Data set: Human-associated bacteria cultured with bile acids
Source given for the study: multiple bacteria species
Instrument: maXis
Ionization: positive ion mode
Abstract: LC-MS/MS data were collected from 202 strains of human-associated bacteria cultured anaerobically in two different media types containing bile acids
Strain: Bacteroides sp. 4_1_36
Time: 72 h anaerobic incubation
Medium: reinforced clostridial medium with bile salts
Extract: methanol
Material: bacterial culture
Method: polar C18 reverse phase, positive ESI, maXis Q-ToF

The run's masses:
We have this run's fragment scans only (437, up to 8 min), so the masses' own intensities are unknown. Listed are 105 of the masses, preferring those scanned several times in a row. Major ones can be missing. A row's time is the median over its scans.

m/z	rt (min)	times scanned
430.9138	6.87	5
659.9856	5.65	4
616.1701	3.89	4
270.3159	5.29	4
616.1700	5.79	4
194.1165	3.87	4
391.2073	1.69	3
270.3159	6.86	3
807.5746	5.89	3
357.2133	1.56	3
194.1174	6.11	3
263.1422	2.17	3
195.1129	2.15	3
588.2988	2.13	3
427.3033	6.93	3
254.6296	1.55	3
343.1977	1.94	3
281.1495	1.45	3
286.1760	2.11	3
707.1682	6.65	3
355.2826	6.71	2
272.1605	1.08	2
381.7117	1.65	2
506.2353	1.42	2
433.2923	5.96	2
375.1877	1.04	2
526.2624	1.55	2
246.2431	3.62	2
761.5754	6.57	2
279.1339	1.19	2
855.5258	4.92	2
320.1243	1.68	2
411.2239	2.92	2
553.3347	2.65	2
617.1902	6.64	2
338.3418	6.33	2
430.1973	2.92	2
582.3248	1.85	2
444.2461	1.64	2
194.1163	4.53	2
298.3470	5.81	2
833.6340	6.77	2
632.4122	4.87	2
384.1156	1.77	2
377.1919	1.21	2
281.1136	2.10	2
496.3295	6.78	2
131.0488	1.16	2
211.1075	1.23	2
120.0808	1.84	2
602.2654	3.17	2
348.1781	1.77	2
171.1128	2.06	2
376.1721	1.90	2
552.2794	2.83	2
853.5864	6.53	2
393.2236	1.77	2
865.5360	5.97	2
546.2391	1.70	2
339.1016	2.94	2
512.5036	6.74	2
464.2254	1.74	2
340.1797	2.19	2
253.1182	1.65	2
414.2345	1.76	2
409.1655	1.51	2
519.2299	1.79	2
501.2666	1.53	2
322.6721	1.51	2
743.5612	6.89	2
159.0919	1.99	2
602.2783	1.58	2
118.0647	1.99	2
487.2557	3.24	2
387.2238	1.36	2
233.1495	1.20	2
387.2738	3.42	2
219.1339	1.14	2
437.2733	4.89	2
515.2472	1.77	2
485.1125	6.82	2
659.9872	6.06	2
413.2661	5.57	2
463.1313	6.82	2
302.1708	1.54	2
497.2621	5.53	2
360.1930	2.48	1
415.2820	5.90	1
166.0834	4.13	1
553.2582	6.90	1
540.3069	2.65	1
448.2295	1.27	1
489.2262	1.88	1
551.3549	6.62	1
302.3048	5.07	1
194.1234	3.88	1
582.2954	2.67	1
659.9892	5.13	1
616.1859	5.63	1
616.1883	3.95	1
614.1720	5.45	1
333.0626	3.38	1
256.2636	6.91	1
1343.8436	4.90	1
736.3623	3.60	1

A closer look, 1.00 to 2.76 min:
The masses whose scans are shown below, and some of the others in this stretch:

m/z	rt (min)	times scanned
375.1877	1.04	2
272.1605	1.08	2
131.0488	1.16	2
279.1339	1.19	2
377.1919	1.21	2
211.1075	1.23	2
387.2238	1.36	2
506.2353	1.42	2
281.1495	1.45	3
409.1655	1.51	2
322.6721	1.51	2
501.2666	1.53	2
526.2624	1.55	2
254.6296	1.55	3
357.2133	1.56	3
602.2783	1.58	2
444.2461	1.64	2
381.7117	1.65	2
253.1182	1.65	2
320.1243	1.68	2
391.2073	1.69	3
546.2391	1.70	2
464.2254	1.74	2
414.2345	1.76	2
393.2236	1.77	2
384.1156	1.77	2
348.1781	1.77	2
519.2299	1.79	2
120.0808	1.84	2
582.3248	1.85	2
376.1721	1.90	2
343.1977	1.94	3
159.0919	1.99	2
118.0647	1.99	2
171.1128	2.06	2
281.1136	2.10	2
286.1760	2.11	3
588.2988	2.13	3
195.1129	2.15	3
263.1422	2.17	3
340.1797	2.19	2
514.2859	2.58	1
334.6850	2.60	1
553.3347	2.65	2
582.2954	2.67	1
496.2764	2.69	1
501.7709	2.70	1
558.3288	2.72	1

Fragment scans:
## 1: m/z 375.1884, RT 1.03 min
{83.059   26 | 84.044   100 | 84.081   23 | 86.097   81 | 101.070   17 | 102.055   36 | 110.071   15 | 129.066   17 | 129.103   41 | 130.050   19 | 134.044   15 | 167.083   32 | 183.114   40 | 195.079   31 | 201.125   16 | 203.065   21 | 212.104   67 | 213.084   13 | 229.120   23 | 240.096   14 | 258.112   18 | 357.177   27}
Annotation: Likely formula C15H26N4O7 ([M+H]+, ion C15H27N4O7+). A better scan would help confirm this. Confidence 0.87.
Chance of each structure for C15H26N4O7 [M+H]+: Leu-Asn-Glu, CC(C)CC(N)C(=O)NC(CC(N)=O)C(=O)NC(CCC(=O)O)C(=O)O: 6% | Ile-Asn-Glu, CCC(C)C(N)C(=O)NC(CC(N)=O)C(=O)NC(CCC(=O)O)C(=O)O: 5% | not listed: 89%
Peak assignments: 83.059 C4H7N2+ | 84.044 C4H6NO+ | 84.081 C5H10N+ | 86.097 C5H12N+ | 101.070 C4H9N2O+ | 102.055 C4H8NO2+ | 110.071 C5H8N3+ | 129.066 C5H9N2O2+ | 129.103 C6H13N2O+ | 130.050 C5H8NO3+ | 134.044 C4H8NO4+ | 195.079 C12H9N3+• | 201.125 C12H15N3+• | 203.065 C7H11N2O5+ loss of C8H16N2O2 | 212.104 C9H14N3O3+ loss of C6H13NO4 | 229.120 C13H15N3O+• | 357.177 C15H25N4O6+ loss of H2O

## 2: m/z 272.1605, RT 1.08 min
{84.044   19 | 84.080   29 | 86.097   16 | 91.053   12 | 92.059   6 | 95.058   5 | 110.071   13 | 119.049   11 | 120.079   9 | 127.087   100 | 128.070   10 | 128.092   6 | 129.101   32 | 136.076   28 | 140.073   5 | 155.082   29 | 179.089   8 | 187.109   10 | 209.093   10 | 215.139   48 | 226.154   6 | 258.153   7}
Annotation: [M+H]+ of C12H21N3O4; a weak lead is Gly-Pro-Val, CC(C)C(NC(=O)C1CCCN1C(=O)CN)C(=O)O or something close to it. Confidence 0.63.
Peak assignments: 84.044 C4H6NO+ loss of C8H16N2O3 | 84.080 C5H10N+ loss of C7H12N2O4 | 91.053 C7H7+ loss of C5H15N3O4 | 110.071 C5H8N3+ loss of C7H14O4 | 119.049 C8H7O+ | 127.087 C6H11N2O+ loss of C6H11NO3 | 128.070 C6H10NO2+ loss of C6H12N2O2 | 129.101 C6H13N2O+ loss of C6H9NO3 | 136.076 C8H10NO+ loss of C4H12N2O3 | 209.093 C10H13N2O3+ | 215.139 C10H19N2O3+ loss of C2H3NO | 226.154 C11H20N3O2+ loss of CH2O2

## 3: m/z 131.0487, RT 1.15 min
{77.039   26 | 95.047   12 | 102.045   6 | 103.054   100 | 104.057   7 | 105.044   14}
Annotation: The ion is C9H7O+. A better scan would help confirm this. Confidence 0.98.
Peak assignments: 77.039 C6H5+ loss of C3H2O | 103.054 C8H7+ loss of CO

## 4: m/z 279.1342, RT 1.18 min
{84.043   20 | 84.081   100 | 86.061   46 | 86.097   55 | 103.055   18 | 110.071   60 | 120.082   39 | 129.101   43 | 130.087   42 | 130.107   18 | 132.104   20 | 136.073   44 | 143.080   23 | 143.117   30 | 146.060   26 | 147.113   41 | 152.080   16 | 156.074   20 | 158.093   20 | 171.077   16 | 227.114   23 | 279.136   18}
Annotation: Best ion formula, uncertain: C14H19N2O4+. A better scan would help confirm this.

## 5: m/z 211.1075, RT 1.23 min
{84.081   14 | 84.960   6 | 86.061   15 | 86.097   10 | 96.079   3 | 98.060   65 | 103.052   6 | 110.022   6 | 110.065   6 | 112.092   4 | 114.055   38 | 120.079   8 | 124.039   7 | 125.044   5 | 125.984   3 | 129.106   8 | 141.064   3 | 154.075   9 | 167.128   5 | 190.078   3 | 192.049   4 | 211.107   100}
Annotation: Likely formula C10H14N2O3 ([M+H]+, ion C10H15N2O3+). A better scan would help confirm this. Confidence 0.71.
Chance of each structure for C10H14N2O3 [M+H]+: Cyclic-Pro-hyp, O=C1C2CC(O)CN2C(=O)C2CCCN12: 18% | not listed: 82%
Peak assignments: 84.081 C5H10N+ loss of C5H5NO3 | 86.097 C5H12N+ loss of C5H3NO3 | 98.060 C5H8NO+ loss of C5H7NO2 | 114.055 C5H8NO2+ loss of C5H7NO | 124.039 C6H6NO2+ loss of C4H9NO | 211.107 C10H15N2O3+ precursor

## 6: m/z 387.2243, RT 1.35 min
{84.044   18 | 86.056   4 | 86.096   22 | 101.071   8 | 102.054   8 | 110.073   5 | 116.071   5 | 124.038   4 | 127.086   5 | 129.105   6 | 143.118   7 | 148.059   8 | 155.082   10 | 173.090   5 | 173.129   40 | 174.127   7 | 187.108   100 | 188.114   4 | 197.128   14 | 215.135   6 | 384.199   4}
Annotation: Best ion formula, uncertain: C17H31N4O6+. Confidence 0.67.
Peak assignments: 84.044 C4H6NO+ | 86.096 C5H12N+ | 101.071 C4H9N2O+ | 102.054 C4H8NO2+ | 116.071 C5H10NO2+ | 127.086 C6H11N2O+ | 143.118 C7H15N2O+ | 173.129 C8H17N2O2+ | 174.127 C12H16N+ | 187.108 C8H15N2O3+ | 197.128 C10H17N2O2+ loss of C7H14N2O4

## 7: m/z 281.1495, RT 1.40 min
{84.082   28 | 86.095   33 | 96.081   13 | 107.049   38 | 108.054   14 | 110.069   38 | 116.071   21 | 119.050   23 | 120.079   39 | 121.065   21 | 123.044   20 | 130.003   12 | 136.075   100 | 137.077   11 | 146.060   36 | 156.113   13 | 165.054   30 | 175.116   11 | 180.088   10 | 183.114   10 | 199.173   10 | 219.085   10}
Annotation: Likely formula C14H20N2O4 ([M+H]+, ion C14H21N2O4+). Confidence 0.83.
Peak assignments: 96.081 C6H10N+ loss of C8H11NO4 | 107.049 C7H7O+ loss of C7H14N2O3 | 116.071 C5H10NO2+ loss of C9H11NO2 | 121.065 C8H9O+ loss of C6H12N2O3 | 123.044 C7H7O2+ loss of C7H14N2O2 | 136.075 C8H10NO+ loss of C6H11NO3 | 146.060 C9H8NO+ loss of C5H13NO3 | 165.054 C9H9O3+ loss of C5H12N2O

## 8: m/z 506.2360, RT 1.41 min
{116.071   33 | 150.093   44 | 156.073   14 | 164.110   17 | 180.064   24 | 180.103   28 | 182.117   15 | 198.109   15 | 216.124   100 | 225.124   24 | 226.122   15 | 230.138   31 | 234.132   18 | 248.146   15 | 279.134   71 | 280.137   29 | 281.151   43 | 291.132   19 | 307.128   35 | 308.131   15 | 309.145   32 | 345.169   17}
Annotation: Likely formula C21H35N3O11 ([M+H]+, ion C21H36N3O11+). Confidence 0.73.
Chance of each structure for C21H35N3O11 [M+H]+: CC(C)C(NCC(=O)C(O)C(O)C(O)CO)C(=O)NC(CCC(=O)O)C(=O)N1CCCC1C(=O)O (in silico): 13% | not listed: 87%
Peak assignments: 116.071 C5H10NO2+ | 180.064 C9H10NO3+ | 182.117 C10H16NO2+ | 216.124 C10H18NO4+ | 225.124 C11H17N2O3+ | 226.122 C15H16NO+ | 230.138 C11H20NO4+ | 234.132 C10H20NO5+ | 279.134 C14H19N2O4+ | 281.151 C19H21O2+ | 309.145 C15H21N2O5+ loss of C6H15NO6 | 345.169 C20H25O5+

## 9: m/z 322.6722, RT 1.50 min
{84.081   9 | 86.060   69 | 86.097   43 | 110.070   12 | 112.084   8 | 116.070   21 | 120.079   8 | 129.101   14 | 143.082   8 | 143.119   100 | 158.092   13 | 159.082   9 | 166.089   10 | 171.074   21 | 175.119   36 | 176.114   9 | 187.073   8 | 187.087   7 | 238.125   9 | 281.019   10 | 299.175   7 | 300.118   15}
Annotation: Small ions: 116.070 C5H10NO2+, 86.097 C5H12N+, 86.060 C4H8NO+, 84.081 C5H10N+. Possible markers: 86.097 (leucine or isoleucine immonium). Formula: undetermined. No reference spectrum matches.

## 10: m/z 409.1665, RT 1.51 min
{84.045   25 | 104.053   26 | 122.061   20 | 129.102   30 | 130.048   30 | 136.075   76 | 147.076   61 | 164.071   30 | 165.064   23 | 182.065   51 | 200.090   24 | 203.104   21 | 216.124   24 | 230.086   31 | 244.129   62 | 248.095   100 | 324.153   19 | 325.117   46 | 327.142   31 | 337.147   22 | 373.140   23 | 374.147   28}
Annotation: Small ions: 147.076 C5H11N2O3+, 129.102 C6H13N2O+, 84.045 C4H6NO+. Possible markers: 84.045 (glutamate or glutamine fragment). Formula: undetermined. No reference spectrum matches.

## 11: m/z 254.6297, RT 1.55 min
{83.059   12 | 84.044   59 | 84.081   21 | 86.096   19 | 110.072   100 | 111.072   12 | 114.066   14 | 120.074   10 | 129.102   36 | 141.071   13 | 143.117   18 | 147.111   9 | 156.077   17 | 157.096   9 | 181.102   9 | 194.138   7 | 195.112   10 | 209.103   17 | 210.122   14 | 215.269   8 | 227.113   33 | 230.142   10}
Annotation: Formula: undetermined. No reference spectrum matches.

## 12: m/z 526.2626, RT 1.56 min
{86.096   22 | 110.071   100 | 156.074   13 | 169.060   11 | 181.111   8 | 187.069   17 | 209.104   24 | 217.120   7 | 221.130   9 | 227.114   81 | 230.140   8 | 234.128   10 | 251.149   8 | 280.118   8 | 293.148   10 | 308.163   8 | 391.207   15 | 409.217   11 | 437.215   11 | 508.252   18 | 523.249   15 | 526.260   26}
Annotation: [M+H]+ of C22H35N7O8; a weak lead is CC(C)CC(NC(=O)CNC(=O)C(N)CCC(=O)O)C(=O)NC(Cc1cnc[nH]1)C(=O)NC(C)C(=O)O or something close to it. Confidence 0.50.
Chance of each structure for C22H35N7O8 [M+H]+: CC(C)CC(NC(=O)CNC(=O)C(N)CCC(=O)O)C(=O)NC(Cc1cnc[nH]1)C(=O)NC(C)C(=O)O: 12% | not listed: 88%
Peak assignments: 86.096 C5H12N+ | 110.071 C5H8N3+ | 169.060 C7H9N2O3+ | 187.069 C5H9N5O3+• | 209.104 C9H13N4O2+ | 227.114 C9H15N4O3+ | 230.140 C12H16N5+ | 234.128 C17H16N+ | 293.148 C15H21N2O4+ | 508.252 C22H34N7O7+ loss of H2O | 526.260 C22H36N7O8+ precursor

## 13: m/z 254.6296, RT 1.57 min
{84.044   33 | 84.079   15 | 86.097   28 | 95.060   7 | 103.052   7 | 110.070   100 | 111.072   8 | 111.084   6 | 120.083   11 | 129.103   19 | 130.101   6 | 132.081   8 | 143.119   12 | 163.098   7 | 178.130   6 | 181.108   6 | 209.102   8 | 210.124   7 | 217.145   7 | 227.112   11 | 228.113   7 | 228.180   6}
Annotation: Formula: undetermined. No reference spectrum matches.

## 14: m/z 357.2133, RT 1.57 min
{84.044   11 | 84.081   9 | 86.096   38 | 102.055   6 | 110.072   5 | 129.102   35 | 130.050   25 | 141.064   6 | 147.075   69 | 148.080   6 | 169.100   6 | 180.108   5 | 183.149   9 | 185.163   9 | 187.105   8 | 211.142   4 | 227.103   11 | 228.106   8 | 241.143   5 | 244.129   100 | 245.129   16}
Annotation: [M+H]+ of C16H28N4O5; a weak lead is Ile-Pro-Gln, CCC(C)C(N)C(=O)N1CCCC1C(=O)NC(CCC(N)=O)C(=O)O or something close to it. Confidence 0.52.
Chance of each structure for C16H28N4O5 [M+H]+: Ile-Pro-Gln, CCC(C)C(N)C(=O)N1CCCC1C(=O)NC(CCC(N)=O)C(=O)O: 38% | Leu-Pro-Gln, CC(C)CC(N)C(=O)N1CCCC1C(=O)NC(CCC(N)=O)C(=O)O: 20% | not listed: 42%
Peak assignments: 84.044 C4H6NO+ | 84.081 C5H10N+ | 86.096 C5H12N+ | 102.055 C4H8NO2+ | 129.102 C6H13N2O+ | 130.050 C5H8NO3+ | 147.075 C5H11N2O3+ | 183.149 C10H19N2O+ loss of C6H10N2O4 | 227.103 C10H15N2O4+ loss of C6H14N2O | 241.143 C13H21O4+ loss of C3H8N4O | 244.129 C10H18N3O4+ loss of C6H11NO | 245.129 C14H17N2O2+

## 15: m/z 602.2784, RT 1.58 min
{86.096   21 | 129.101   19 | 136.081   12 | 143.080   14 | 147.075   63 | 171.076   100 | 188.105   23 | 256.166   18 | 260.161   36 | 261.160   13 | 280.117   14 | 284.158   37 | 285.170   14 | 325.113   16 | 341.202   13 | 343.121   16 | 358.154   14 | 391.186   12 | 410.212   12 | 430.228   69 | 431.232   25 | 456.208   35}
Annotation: Likely formula C24H39N7O11 ([M+H]+, ion C24H40N7O11+). Confidence 0.89. Likely class: Carboxylic acids and derivatives. A better scan would help confirm this.
Peak assignments: 86.096 C5H12N+ | 143.080 C6H11N2O2+ | 147.075 C5H11N2O3+ | 171.076 C7H11N2O3+ | 256.166 C12H22N3O3+ | 261.160 C15H21N2O2+ | 341.202 C12H29N4O7+ | 358.154 C10H24N5O9+ | 456.208 C19H30N5O8+ loss of C5H10N2O3

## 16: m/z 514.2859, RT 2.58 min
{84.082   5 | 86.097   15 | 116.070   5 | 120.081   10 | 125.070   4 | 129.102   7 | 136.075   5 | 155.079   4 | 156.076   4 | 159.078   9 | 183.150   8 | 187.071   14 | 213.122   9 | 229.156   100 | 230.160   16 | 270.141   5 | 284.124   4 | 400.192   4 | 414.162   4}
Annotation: Likely formula C23H39N5O8 ([M+H]+, ion C23H40N5O8+). Confidence 0.87.
Peak assignments: 86.097 C5H12N+ | 116.070 C5H10NO2+ | 120.081 C8H10N+ | 125.070 C6H9N2O+ | 129.102 C6H13N2O+ | 136.075 C8H10NO+ | 156.076 C6H10N3O2+ | 183.150 C10H19N2O+ | 187.071 C7H11N2O4+ | 213.122 C10H17N2O3+ | 229.156 C11H21N2O3+ | 284.124 C12H18N3O5+ | 414.162 C16H24N5O8+ loss of C7H16

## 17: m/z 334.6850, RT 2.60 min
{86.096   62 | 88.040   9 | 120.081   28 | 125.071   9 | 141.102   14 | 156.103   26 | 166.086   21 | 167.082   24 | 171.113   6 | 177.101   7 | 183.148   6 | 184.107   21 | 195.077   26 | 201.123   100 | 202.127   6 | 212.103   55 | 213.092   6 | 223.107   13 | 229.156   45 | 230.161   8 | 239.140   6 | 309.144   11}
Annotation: Small ions: 125.071 C6H9N2O+, 120.081 C8H10N+, 88.040 C3H6NO2+, 86.096 C5H12N+. Possible markers: 120.081 (phenylalanine immonium), 86.096 (leucine or isoleucine immonium). Formula: undetermined. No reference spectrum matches.

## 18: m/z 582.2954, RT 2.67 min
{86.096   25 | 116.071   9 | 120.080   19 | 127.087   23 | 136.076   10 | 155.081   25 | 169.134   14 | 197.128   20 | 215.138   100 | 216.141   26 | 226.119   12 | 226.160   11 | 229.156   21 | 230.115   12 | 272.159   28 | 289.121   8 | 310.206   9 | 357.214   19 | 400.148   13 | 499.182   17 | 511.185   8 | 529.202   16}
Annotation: Small ions: 136.076 C8H10NO+, 127.087 C6H11N2O+, 120.080 C8H10N+, 116.071 C5H10NO2+, 86.096 C5H12N+. Possible markers: 120.080 (phenylalanine immonium), 86.096 (leucine or isoleucine immonium). Formula: undetermined. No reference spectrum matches.

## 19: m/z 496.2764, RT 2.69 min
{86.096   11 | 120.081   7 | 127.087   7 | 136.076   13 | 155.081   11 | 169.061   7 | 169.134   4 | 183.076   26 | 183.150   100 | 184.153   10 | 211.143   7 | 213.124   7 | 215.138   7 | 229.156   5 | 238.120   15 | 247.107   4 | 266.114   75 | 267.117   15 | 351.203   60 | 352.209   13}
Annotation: Likely formula C23H37N5O7 ([M+H]+, ion C23H38N5O7+). Confidence 0.97.
Chance of each structure for C23H37N5O7 [M+H]+: CCC(C)C(NC(=O)C1CCCN1C(=O)CNC(=O)C1CCC(=O)N1)C(=O)NC(C(=O)O)C(C)C (in silico): 15% | CC(C)CC(NC(=O)C1CCCN1C(=O)CNC(=O)C1CCC(=O)N1)C(=O)NC(C(=O)O)C(C)C (in silico): 4% | not listed: 81%
Peak assignments: 86.096 C5H12N+ | 120.081 C8H10N+ | 127.087 C6H11N2O+ | 136.076 C8H10NO+ | 155.081 C7H11N2O2+ | 169.061 C7H9N2O3+ | 169.134 C9H17N2O+ | 183.076 C8H11N2O3+ | 211.143 C11H19N2O2+ | 213.124 C10H17N2O3+ | 215.138 C10H19N2O3+ | 247.107 C13H15N2O3+ | 266.114 C12H16N3O4+ | 351.203 C17H27N4O4+ loss of C6H11NO3

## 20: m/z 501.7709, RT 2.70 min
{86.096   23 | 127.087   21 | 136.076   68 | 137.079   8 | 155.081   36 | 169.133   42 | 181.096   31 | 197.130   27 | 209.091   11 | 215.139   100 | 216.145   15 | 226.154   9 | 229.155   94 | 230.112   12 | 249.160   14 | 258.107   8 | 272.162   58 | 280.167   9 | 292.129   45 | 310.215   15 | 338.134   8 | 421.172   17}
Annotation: Small ions: 136.076 C8H10NO+, 127.087 C6H11N2O+, 86.096 C5H12N+. Possible markers: 136.076 (tyrosine immonium), 86.096 (leucine or isoleucine immonium). Formula: undetermined. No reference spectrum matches.

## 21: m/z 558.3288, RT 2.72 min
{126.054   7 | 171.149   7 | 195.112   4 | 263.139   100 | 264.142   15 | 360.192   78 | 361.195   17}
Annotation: Likely CC(C)C(N)C(=O)NC(C(=O)N1CCCC1C(=O)N1CCCC1C(=O)NC(Cc1ccccc1)C(=O)O)C(C)C or a close isomer (C29H43N5O6, [M+H]+). Confidence 0.78. Likely class: Polypeptides.
Peak assignments: 126.054 C6H8NO2+ | 171.149 C9H19N2O+ | 195.112 C10H15N2O2+ | 263.139 C14H19N2O3+ | 360.192 C19H26N3O4+ loss of C10H18N2O2

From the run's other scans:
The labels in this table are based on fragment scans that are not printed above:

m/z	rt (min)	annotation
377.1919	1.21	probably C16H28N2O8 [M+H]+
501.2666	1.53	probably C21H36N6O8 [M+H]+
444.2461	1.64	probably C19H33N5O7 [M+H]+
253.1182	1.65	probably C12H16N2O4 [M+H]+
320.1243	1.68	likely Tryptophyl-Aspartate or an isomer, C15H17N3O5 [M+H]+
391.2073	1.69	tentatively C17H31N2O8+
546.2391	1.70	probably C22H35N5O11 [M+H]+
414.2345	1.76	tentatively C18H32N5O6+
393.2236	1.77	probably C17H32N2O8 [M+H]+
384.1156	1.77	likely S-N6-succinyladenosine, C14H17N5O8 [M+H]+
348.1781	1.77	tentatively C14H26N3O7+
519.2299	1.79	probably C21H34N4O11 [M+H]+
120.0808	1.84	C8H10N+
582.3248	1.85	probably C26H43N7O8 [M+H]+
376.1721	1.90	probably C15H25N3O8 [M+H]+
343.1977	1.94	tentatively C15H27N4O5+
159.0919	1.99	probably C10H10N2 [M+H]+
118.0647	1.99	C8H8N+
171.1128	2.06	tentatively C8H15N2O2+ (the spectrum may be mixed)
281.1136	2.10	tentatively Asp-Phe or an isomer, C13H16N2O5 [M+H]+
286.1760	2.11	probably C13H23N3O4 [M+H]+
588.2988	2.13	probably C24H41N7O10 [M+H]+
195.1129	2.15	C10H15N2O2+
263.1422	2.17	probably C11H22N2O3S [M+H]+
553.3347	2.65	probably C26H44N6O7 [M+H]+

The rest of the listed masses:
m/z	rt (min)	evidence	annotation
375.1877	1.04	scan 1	probably C15H26N4O7 [M+H]+
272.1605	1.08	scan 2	tentatively Gly-Pro-Val or an isomer, C12H21N3O4 [M+H]+
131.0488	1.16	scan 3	probably C9H7O+
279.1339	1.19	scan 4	tentatively C14H19N2O4+
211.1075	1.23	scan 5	probably C10H14N2O3 [M+H]+
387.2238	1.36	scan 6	tentatively C17H31N4O6+
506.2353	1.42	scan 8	probably C21H35N3O11 [M+H]+
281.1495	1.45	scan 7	probably C14H20N2O4 [M+H]+
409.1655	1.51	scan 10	unknown
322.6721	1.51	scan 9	unknown
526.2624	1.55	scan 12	tentatively CC(C)CC(NC(=O)CNC(=O)C(N)CCC(=O)O)C(=O)NC(Cc1cnc[nH]1)C(=O)NC(C)C(=O)O or an isomer, C22H35N7O8 [M+H]+
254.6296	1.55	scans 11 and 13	unknown
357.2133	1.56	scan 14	tentatively Ile-Pro-Gln or an isomer, C16H28N4O5 [M+H]+
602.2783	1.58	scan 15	probably C24H39N7O11 [M+H]+
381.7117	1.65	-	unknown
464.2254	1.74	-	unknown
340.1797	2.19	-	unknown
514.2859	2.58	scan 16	probably C23H39N5O8 [M+H]+
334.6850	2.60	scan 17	unknown
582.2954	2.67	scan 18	unknown
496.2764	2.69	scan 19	probably C23H37N5O7 [M+H]+
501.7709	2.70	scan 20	unknown
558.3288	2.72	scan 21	likely CC(C)C(N)C(=O)NC(C(=O)N1CCCC1C(=O)N1CCCC1C(=O)NC(Cc1ccccc1)C(=O)O)C(C)C or an isomer, C29H43N5O6 [M+H]+